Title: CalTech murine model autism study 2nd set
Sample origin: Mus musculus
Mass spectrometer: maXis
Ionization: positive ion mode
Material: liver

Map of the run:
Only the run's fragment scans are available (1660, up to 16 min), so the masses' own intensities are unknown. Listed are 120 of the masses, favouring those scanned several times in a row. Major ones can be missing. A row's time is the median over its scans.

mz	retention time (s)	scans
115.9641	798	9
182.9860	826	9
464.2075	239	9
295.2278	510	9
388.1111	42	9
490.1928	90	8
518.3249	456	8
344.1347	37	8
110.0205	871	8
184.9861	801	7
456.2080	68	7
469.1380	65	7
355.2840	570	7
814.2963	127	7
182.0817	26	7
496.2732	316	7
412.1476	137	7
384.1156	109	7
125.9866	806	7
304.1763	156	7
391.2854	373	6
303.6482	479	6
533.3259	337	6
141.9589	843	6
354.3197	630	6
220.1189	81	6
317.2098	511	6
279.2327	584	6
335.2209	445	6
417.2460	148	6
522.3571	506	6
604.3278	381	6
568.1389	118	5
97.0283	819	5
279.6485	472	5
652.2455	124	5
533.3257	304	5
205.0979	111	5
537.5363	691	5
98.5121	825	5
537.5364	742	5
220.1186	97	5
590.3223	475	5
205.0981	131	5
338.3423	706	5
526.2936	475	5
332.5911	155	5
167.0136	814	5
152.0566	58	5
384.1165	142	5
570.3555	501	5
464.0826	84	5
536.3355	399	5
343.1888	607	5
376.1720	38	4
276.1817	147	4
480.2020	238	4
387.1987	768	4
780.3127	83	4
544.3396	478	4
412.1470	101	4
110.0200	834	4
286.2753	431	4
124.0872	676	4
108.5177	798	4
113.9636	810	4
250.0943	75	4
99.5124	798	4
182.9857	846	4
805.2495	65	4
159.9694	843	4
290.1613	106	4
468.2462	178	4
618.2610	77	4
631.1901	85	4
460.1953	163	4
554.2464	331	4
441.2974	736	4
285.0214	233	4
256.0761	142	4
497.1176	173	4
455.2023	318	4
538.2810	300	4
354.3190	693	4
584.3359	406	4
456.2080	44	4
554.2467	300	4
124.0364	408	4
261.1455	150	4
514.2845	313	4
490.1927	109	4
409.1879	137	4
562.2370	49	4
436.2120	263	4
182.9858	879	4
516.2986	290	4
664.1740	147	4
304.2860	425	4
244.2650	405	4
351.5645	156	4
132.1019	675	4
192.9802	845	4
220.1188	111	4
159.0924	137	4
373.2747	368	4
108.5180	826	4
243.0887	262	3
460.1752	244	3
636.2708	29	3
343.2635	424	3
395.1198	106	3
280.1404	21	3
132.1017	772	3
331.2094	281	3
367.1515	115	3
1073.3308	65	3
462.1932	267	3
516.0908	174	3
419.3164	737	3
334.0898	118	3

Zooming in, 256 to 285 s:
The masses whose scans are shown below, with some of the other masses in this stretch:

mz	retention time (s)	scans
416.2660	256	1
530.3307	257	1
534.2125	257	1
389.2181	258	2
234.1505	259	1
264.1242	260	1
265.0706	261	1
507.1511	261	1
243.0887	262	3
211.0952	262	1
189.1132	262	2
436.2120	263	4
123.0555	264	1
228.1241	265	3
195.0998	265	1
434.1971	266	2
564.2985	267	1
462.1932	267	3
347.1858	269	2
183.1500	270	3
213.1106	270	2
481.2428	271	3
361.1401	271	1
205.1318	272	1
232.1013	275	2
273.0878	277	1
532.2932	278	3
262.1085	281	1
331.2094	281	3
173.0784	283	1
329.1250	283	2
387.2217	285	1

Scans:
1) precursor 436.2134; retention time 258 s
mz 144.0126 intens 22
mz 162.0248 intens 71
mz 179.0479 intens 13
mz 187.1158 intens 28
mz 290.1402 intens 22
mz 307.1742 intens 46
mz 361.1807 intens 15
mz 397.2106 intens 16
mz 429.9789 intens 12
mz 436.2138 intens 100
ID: [M+H]+ of C18H33N3O7S; a weak lead is Glutamyl-S-(C8H17O)-cysteinylglycine, CCCCCCCC(O)SCC(NC(=O)CCC(N)C(=O)O)C(=O)NCC(=O)O or something close to it.
Possible structures for C18H33N3O7S [M+H]+ (probability):
Glutamyl-S-(C8H17O)-cysteinylglycine, CCCCCCCC(O)SCC(NC(=O)CCC(N)C(=O)O)C(=O)NCC(=O)O: 0.14
NC(CCC(=O)NC(CSCCCCCCCCO)C(=O)NCC(=O)O)C(=O)O (in silico): 0.08
not listed: 0.78
Peak assignments:
436.2138: C18H34N3O7S+ precursor
361.1807: C16H29N2O5S+ (loss of C2H5NO2)
290.1402: C16H20NO4+
187.1158: C10H19OS+
179.0479: C5H11N2O3S+
162.0248: C8H6N2S+•
144.0126: C5H6NO2S+

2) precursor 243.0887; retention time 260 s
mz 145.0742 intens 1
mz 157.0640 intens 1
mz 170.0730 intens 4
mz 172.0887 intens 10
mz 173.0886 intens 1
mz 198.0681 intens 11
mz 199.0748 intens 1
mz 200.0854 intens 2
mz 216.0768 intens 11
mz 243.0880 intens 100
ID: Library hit: lumichrome; C12H10N4O2; [M+H]+; Cc1cc2nc3[nH]c(=O)[nH]c(=O)c3nc2cc1C.
Peak assignments:
243.0880: C12H11N4O2+ precursor
216.0768: C11H10N3O2+ (loss of HCN)
199.0748: C11H9N3O+•
198.0681: C11H8N3O+ (loss of CH3NO)
172.0887: C10H10N3+ (loss of C2HNO2)

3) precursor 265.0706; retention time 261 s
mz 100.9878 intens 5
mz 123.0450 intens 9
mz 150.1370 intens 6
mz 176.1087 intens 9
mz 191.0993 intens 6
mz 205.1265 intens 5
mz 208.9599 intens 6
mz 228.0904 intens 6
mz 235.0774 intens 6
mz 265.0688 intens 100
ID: Comes out with scan 2, and together they fit one molecule, C12H10N4O2, as [M+H]+ there and [M+Na]+ here. That would make the ion C12H10N4NaO2+.

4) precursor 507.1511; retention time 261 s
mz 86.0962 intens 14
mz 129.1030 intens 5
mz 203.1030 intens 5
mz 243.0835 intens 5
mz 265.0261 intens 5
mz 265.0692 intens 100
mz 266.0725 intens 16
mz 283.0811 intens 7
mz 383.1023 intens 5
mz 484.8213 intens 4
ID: Elutes with scan 2, and the two masses fit one molecule, C12H10N4O2, as [M+H]+ there and [2M+Na]+ here. Likely lumichrome, Cc1cc2nc3[nH]c(=O)[nH]c(=O)c3nc2cc1C (C12H10N4O2, [2M+Na]+). Class: Pteridines and derivatives. This ion alone may not settle the call.
Peak assignments:
283.0811: C12H12N4NaO3+

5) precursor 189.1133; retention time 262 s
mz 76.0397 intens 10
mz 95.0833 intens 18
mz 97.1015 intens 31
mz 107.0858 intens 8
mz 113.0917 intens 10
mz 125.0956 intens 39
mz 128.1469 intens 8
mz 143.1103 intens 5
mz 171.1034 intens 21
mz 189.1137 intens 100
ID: Ion C9H17O4+, likely [M+H]+ of C9H16O4; structure open. A better scan would help confirm this.
Peak assignments:
189.1137: C9H17O4+ precursor
171.1034: C9H15O3+ (loss of H2O)
125.0956: C8H13O+ (loss of CH2O2 + H2O)
107.0858: C8H11+
97.1015: C7H13+ (loss of C2H4O4)

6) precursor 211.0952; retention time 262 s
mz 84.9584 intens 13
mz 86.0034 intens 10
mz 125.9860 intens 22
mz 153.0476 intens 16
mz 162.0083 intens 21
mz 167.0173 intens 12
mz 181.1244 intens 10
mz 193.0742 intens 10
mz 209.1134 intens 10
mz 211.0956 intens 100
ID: Appears at about the same time as scan 5, and together they fit one molecule, C9H16O4, as [M+H]+ there and [M+Na]+ here. The ion is then C9H16NaO4+.

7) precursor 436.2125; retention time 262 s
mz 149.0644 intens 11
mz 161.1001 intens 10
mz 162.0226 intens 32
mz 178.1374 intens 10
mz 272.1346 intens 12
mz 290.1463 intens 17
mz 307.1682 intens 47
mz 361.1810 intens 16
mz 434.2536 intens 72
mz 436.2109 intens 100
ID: Ion C18H34N3O7S+, likely [M+H]+ of C18H33N3O7S; structure open. Class: Carboxylic acids and derivatives. A better scan would help confirm this.
Peak assignments:
436.2109: C18H34N3O7S+ precursor
361.1810: C16H29N2O5S+ (loss of C2H5NO2)
307.1682: C13H27N2O4S+
272.1346: C16H20N2S+•
178.1374: C7H20N3S+
162.0226: C5H8NO3S+
161.1001: C8H17OS+
149.0644: C6H13O2S+

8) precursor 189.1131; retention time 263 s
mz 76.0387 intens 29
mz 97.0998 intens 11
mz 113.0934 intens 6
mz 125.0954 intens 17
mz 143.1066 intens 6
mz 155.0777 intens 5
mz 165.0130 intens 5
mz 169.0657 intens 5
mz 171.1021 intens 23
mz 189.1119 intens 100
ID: Ion C9H17O4+, likely [M+H]+ of C9H16O4; structure open.

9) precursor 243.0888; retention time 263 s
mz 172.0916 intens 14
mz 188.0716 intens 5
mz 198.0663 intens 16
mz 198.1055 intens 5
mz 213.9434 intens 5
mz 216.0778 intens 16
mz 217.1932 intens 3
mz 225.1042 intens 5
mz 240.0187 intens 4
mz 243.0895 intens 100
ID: Tentatively lumichrome, Cc1cc2nc3[nH]c(=O)[nH]c(=O)c3nc2cc1C (C12H10N4O2, [M+H]+).

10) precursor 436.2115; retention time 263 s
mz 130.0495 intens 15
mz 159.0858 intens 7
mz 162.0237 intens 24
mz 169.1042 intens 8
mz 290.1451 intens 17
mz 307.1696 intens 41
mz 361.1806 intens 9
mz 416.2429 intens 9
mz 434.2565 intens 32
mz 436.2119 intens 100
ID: Ion C18H34N3O7S+, likely [M+H]+ of C18H33N3O7S; structure open. Class: Carboxylic acids and derivatives.
Possible structures for C18H33N3O7S [M+H]+ (probability):
NC(CCC(=O)NC(CSCCCCCCCCO)C(=O)NCC(=O)O)C(=O)O (in silico): 0.13
CCC(O)CCCCCSCC(NC(=O)CCC(N)C(=O)O)C(=O)NCC(=O)O (in silico): 0.03
not listed: 0.84
Peak assignments:
436.2119: C18H34N3O7S+ precursor
361.1806: C16H29N2O5S+ (loss of C2H5NO2)
307.1696: C13H27N2O4S+
169.1042: C10H17S+
162.0237: C5H8NO3S+
130.0495: C5H8NO3+

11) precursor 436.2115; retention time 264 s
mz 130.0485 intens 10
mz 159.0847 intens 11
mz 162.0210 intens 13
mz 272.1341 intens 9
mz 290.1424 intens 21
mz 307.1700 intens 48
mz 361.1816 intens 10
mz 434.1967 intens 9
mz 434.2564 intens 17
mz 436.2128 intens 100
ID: Ion C18H34N3O7S+, likely [M+H]+ of C18H33N3O7S; structure open. Class: Carboxylic acids and derivatives.
Possible structures for C18H33N3O7S [M+H]+ (probability):
NC(CCC(=O)NC(CSCCCCCCCCO)C(=O)NCC(=O)O)C(=O)O (in silico): 0.05
CCCCCC(O)CCSCC(NC(=O)CCC(N)C(=O)O)C(=O)NCC(=O)O (in silico): 0.05
not listed: 0.90
Peak assignments:
436.2128: C18H34N3O7S+ precursor
361.1816: C16H29N2O5S+ (loss of C2H5NO2)
307.1700: C13H27N2O4S+
290.1424: C13H24NO4S+
272.1341: C13H22NO3S+
159.0847: C8H15OS+

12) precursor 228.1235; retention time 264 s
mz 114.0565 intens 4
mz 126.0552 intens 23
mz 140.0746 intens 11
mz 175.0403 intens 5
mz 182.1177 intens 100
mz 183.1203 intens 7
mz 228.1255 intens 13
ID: Ion formula C11H18NO4+; adduct and structure open. A better scan would help confirm this.
Peak assignments:
228.1255: C11H18NO4+ precursor
182.1177: C10H16NO2+ (loss of CH2O2)
126.0552: C6H8NO2+
114.0565: C5H8NO2+

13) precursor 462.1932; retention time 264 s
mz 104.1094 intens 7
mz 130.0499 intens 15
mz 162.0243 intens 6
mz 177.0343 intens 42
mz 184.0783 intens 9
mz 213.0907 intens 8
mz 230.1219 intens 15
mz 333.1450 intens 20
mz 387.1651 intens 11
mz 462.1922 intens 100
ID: Fragments with one fitting formula: 130.0499 C5H8NO3+.

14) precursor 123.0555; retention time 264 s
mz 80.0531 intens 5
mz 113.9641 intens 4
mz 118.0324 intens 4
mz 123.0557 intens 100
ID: Ion C6H7N2O+, likely [M+H]+ of C6H6N2O; structure open.

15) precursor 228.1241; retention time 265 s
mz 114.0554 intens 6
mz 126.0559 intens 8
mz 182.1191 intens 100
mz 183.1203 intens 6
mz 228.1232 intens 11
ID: Ion formula C11H18NO4+; adduct and structure open. A better scan would help confirm this.
Peak assignments:
228.1232: C11H18NO4+ precursor
182.1191: C10H16NO2+ (loss of CH2O2)
126.0559: C6H8NO2+
114.0554: C5H8NO2+

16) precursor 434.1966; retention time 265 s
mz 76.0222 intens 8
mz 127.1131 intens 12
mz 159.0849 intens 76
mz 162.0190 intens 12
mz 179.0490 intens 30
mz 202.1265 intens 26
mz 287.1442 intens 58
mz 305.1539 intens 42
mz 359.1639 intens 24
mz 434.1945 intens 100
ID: Ion C18H32N3O7S+, likely [M+H]+ of C18H31N3O7S; structure open. Class: Carboxylic acids and derivatives.
Possible structures for C18H31N3O7S [M+H]+ (probability):
CCCCCC(=O)CCSCC(NC(=O)CCC(N)C(=O)O)C(=O)NCC(=O)O (in silico): 0.19
not listed: 0.81
Peak assignments:
434.1945: C18H32N3O7S+ precursor
359.1639: C16H27N2O5S+ (loss of C2H5NO2)
305.1539: C13H25N2O4S+
287.1442: C13H23N2O3S+
202.1265: C10H20NOS+
159.0849: C8H15OS+
127.1131: C8H15O+
76.0222: C2H6NS+

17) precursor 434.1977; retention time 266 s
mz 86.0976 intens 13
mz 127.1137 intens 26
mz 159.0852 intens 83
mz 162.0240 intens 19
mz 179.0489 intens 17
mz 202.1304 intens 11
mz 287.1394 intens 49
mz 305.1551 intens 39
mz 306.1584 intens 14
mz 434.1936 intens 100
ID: Ion C18H32N3O7S+, likely [M+H]+ of C18H31N3O7S; structure open.
Possible structures for C18H31N3O7S [M+H]+ (probability):
CCCCCC(=O)CCSCC(NC(=O)CCC(N)C(=O)O)C(=O)NCC(=O)O (in silico): 0.19
not listed: 0.81
Peak assignments:
434.1936: C18H32N3O7S+ precursor
305.1551: C13H25N2O4S+
287.1394: C16H19N2O3+
162.0240: C8H6N2S+•
159.0852: C8H15OS+
86.0976: C5H12N+

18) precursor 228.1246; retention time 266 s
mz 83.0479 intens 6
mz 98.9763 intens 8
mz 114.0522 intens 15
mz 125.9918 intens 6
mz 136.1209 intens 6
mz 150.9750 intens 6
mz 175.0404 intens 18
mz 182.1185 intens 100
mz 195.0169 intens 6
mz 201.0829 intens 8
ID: Ion C11H18NO4+, likely [M+H]+ of C11H17NO4; structure open. A better scan would help confirm this.
Possible structures for C11H17NO4 [M+H]+ (probability):
2-(2,6-dioxopiperidin-1-yl)-4-methylpentanoic acid, CC(C)CC(C(=O)O)N1C(=O)CCCC1=O: 0.13
2-(2,6-dioxopiperidin-1-yl)-3-methylpentanoic acid, CCC(C)C(C(=O)O)N1C(=O)CCCC1=O: 0.12
2-(2,6-dioxopiperidin-1-yl)hexanoic acid, CCCCC(C(=O)O)N1C(=O)CCCC1=O: 0.07
not listed: 0.68
Peak assignments:
182.1185: C10H16NO2+ (loss of CH2O2)

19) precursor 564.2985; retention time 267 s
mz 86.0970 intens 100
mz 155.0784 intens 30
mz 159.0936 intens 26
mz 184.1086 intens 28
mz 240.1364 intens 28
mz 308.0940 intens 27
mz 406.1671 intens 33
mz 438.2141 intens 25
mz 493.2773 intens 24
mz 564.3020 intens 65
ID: Fragments with one fitting formula: 86.0970 C5H12N+. Commonly read as 86.0970 (leucine or isoleucine immonium), though other structures fit.

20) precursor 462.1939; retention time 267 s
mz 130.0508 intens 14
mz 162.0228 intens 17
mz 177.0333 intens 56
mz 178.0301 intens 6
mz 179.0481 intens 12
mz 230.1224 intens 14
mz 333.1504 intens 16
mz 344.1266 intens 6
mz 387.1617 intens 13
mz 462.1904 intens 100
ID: Neutral losses: C2H5NO2 to 387.1617, C5H7NO3 to 333.1504. Fragments with one fitting formula: 130.0508 C5H8NO3+.

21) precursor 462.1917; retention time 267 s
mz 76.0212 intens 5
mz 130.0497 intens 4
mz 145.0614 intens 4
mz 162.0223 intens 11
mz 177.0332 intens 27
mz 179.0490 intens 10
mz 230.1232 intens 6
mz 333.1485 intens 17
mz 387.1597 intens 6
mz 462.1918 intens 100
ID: Ion C19H32N3O8S+, likely [M+H]+ of C19H31N3O8S; structure open. A better scan would help confirm this.
Peak assignments:
462.1918: C19H32N3O8S+ precursor
387.1597: C17H27N2O6S+ (loss of C2H5NO2)
333.1485: C14H25N2O5S+
230.1232: C11H20NO2S+
162.0223: C5H8NO3S+
145.0614: C5H9N2O3+
130.0497: C5H8NO3+
76.0212: C2H6NS+

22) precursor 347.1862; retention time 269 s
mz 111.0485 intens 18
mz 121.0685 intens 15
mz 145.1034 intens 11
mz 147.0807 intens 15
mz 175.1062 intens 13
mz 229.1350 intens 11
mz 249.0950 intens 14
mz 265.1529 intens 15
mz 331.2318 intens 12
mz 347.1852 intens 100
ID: Ion C20H27O5+, likely [M+H]+ of C20H26O5; structure open. Some main peaks are unassigned, so the spectrum may be mixed.

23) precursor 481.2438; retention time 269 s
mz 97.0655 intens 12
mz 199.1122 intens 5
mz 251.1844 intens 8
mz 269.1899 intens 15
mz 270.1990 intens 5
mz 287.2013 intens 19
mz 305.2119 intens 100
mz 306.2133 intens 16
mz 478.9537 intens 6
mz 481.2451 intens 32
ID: Ion C25H37O9+, likely [M+H]+ of C25H36O9; structure open. Class: Steroids and steroid derivatives.
Peak assignments:
481.2451: C25H37O9+ precursor
305.2119: C19H29O3+
287.2013: C19H27O2+
269.1899: C19H25O+
251.1844: C12H27O5+
199.1122: C14H15O+
97.0655: C6H9O+

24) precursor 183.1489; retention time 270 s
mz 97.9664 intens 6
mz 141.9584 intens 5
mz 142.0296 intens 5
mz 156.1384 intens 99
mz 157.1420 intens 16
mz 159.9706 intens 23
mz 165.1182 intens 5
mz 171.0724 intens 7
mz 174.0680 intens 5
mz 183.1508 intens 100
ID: Ion C10H19N2O+, likely [M+H]+ of C10H18N2O; structure open. A better scan would help confirm this.
Peak assignments:
183.1508: C10H19N2O+ precursor
156.1384: C9H18NO+ (loss of HCN)

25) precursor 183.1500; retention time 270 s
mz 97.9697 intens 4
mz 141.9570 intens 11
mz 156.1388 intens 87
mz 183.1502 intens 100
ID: Ion C10H19N2O+, likely [M+H]+ of C10H18N2O; structure open. A better scan would help confirm this.
Peak assignments:
183.1502: C10H19N2O+ precursor
156.1388: C9H18NO+ (loss of HCN)

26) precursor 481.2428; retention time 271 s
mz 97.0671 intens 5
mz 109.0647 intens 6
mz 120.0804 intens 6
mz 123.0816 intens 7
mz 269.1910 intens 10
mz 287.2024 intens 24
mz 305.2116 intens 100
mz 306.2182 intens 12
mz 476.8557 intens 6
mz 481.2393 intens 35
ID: Ion C25H37O9+, likely [M+H]+ of C25H36O9; structure open.
Peak assignments:
481.2393: C25H37O9+ precursor
306.2182: C19H30O3+•
305.2116: C19H29O3+
287.2024: C19H27O2+
269.1910: C19H25O+
123.0816: C8H11O+
109.0647: C7H9O+

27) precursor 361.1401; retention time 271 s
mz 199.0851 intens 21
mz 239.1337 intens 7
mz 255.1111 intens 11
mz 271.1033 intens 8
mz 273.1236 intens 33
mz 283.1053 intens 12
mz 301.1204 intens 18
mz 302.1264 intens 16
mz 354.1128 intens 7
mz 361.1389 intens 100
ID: Best ion formula, uncertain: C18H21N2O6+.

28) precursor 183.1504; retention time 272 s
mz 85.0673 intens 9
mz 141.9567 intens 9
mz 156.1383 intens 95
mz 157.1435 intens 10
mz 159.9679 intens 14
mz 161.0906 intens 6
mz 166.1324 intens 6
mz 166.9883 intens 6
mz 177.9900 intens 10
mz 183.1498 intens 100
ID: Ion C10H19N2O+, likely [M+H]+ of C10H18N2O; structure open. A better scan would help confirm this.
Peak assignments:
183.1498: C10H19N2O+ precursor
156.1383: C9H18NO+ (loss of HCN)

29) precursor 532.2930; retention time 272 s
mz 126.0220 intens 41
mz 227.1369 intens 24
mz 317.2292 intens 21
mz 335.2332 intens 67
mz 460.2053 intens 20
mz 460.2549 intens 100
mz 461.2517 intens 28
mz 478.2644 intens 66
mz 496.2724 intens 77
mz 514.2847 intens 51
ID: Ion C26H46NO8S+, likely [M+H]+ of C26H45NO8S; structure open.
Peak assignments:
514.2847: C26H44NO7S+ (loss of H2O)
496.2724: C26H42NO6S+ (loss of 2 H2O)
478.2644: C26H40NO5S+ (loss of 3 H2O)
460.2549: C26H38NO4S+
126.0220: C2H8NO3S+

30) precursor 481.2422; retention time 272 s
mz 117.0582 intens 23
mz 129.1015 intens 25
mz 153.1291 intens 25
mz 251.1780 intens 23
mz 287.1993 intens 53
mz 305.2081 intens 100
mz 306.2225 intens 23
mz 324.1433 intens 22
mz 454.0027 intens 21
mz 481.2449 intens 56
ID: Neutral losses: C6H8O6 to 305.2081. Fragments with one fitting formula: 153.1291 C10H17O+.

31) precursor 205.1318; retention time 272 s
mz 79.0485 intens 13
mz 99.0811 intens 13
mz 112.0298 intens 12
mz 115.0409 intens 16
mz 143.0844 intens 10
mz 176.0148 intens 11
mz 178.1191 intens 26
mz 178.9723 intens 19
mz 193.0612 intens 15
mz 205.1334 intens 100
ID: Appears at about the same time as scan 24, and together they fit one molecule, C10H18N2O, as [M+H]+ there and [M+Na]+ here. That would make the ion C10H18N2NaO+.

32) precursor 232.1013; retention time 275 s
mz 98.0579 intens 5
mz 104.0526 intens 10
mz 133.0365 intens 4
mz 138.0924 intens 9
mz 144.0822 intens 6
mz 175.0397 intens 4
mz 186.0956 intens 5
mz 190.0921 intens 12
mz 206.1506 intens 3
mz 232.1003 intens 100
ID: Best ion formula, uncertain: C10H18NO3S+. A better scan would help confirm this.

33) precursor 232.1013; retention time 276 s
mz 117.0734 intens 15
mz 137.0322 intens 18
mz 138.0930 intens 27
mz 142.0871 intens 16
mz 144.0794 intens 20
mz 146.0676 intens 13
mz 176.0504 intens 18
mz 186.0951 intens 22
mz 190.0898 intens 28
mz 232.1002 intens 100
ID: Best ion formula, uncertain: C10H18NO3S+. A better scan would help confirm this.
Peak assignments:
232.1002: C10H18NO3S+ precursor
190.0898: C8H16NO2S+ (loss of C2H2O)
186.0951: C9H16NOS+ (loss of CH2O2)
142.0871: C7H12NO2+ (loss of C3H6OS)
138.0930: C8H12NO+ (loss of C2H6O2S)
117.0734: C6H13S+

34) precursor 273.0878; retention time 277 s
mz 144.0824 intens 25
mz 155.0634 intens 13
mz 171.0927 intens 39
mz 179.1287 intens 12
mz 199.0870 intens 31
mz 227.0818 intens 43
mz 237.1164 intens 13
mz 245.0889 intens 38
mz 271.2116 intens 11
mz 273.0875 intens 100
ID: Ion C14H13N2O4+, likely [M+H]+ of C14H12N2O4; structure open.

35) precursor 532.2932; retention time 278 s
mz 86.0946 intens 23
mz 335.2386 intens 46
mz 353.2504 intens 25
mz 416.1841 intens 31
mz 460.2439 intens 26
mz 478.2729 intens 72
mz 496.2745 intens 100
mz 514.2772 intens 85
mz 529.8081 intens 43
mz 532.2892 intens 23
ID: Ion formula C26H46NO8S+; adduct and structure open. A better scan would help confirm this.

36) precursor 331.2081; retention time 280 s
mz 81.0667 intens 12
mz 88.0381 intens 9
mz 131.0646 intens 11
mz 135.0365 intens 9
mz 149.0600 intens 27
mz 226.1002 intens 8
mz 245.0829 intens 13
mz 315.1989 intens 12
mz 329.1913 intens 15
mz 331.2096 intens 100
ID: No confident match or formula.

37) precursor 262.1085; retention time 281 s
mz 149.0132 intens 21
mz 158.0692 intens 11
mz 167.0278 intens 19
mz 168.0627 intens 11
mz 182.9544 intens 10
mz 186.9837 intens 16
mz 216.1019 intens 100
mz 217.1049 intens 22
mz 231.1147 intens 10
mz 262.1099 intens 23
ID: Best ion formula, uncertain: C14H16NO4+.
Peak assignments:
262.1099: C14H16NO4+ precursor
216.1019: C13H14NO2+ (loss of CH2O2)

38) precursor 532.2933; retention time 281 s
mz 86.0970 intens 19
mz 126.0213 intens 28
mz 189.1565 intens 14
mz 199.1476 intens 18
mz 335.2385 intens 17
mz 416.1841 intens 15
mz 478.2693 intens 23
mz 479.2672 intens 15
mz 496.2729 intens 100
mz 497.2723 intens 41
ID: Best ion formula, uncertain: C26H46NO8S+.
Possible structures for C26H45NO8S [M+H]+ (probability):
CC(CCC(=O)NCCS(=O)(=O)O)C1CCC2(O)C3C(O)CC4CC(O)CC(O)C4(C)C3CCC12C: 0.14
CCC12CCC(O)CC1C(O)C(O)C1C3CCC(C(C)CCC(=O)NCCS(=O)(=O)O)C3C(O)CC12: 0.06
CC(CCC(=O)NCCS(=O)(=O)O)C1CCC2C3C(O)CC4C(O)C(O)CCC4(C)C3CC(O)C12C: 0.04
not listed: 0.76
Peak assignments:
496.2729: C26H42NO6S+ (loss of 2 H2O)
479.2672: C23H43O8S+ (loss of C3H3N)
335.2385: C24H31O+
199.1476: C15H19+
126.0213: C2H8NO3S+
86.0970: C5H12N+

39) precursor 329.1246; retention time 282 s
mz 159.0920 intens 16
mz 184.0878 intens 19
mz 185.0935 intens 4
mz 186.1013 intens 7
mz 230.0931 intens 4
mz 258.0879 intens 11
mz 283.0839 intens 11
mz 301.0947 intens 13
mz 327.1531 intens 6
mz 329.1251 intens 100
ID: Neutral losses: C2H4 to 301.0947, C2H6O to 283.0839. Fragments with one fitting formula: 159.0920 C10H11N2+. Commonly read as 159.0920 (tryptophan immonium), though other structures fit.

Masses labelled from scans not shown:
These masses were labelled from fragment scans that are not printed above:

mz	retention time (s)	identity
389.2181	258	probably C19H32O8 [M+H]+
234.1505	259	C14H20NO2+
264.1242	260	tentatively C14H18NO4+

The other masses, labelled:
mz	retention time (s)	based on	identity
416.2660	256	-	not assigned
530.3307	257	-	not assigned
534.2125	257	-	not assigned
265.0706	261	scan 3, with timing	probably [M+Na]+ of the molecule that gives 243.0887 (putatively lumichrome)
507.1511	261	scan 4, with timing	probably [2M+Na]+ of the molecule that gives 243.0887 (putatively lumichrome)
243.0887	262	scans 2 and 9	putatively lumichrome, C12H10N4O2 [M+H]+
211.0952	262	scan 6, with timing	probably [M+Na]+ of the molecule that gives 189.1132 (C9H16O4)
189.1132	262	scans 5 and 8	probably C9H16O4 [M+H]+
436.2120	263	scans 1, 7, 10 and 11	tentatively Glutamyl-S-(C8H17O)-cysteinylglycine or an isomer, C18H33N3O7S [M+H]+
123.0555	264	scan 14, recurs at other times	probably C6H6N2O [M+H]+ (perhaps background, or a peak's tail)
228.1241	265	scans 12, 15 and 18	probably C11H17NO4 [M+H]+
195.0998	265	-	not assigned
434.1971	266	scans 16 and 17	probably C18H31N3O7S [M+H]+
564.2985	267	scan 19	not assigned
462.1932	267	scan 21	probably C19H31N3O8S [M+H]+
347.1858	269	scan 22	probably C20H26O5 [M+H]+ (the spectrum may be mixed)
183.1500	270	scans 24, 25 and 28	probably C10H18N2O [M+H]+
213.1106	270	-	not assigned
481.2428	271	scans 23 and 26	probably C25H36O9 [M+H]+
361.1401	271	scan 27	tentatively C18H21N2O6+
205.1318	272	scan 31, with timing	probably [M+Na]+ of the molecule that gives 183.1500 (C10H18N2O)
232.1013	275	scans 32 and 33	tentatively C10H18NO3S+
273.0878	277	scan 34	probably C14H12N2O4 [M+H]+
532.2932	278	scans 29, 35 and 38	probably C26H45NO8S [M+H]+
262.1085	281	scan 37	tentatively C14H16NO4+
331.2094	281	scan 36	not assigned
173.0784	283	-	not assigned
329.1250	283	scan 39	not assigned
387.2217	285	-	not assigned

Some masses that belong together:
- At 262 s, 3 masses probably come from one molecule, putatively lumichrome (C12H10N4O2): 243.0887 [M+H]+, 265.0706 [M+Na]+ and 507.1511 [2M+Na]+.
- At 262 s, 2 masses probably come from one molecule, C9H16O4: 189.1132 [M+H]+ and 211.0952 [M+Na]+.
- At 270 s, 2 masses probably come from one molecule, C10H18N2O: 183.1500 [M+H]+ and 205.1318 [M+Na]+.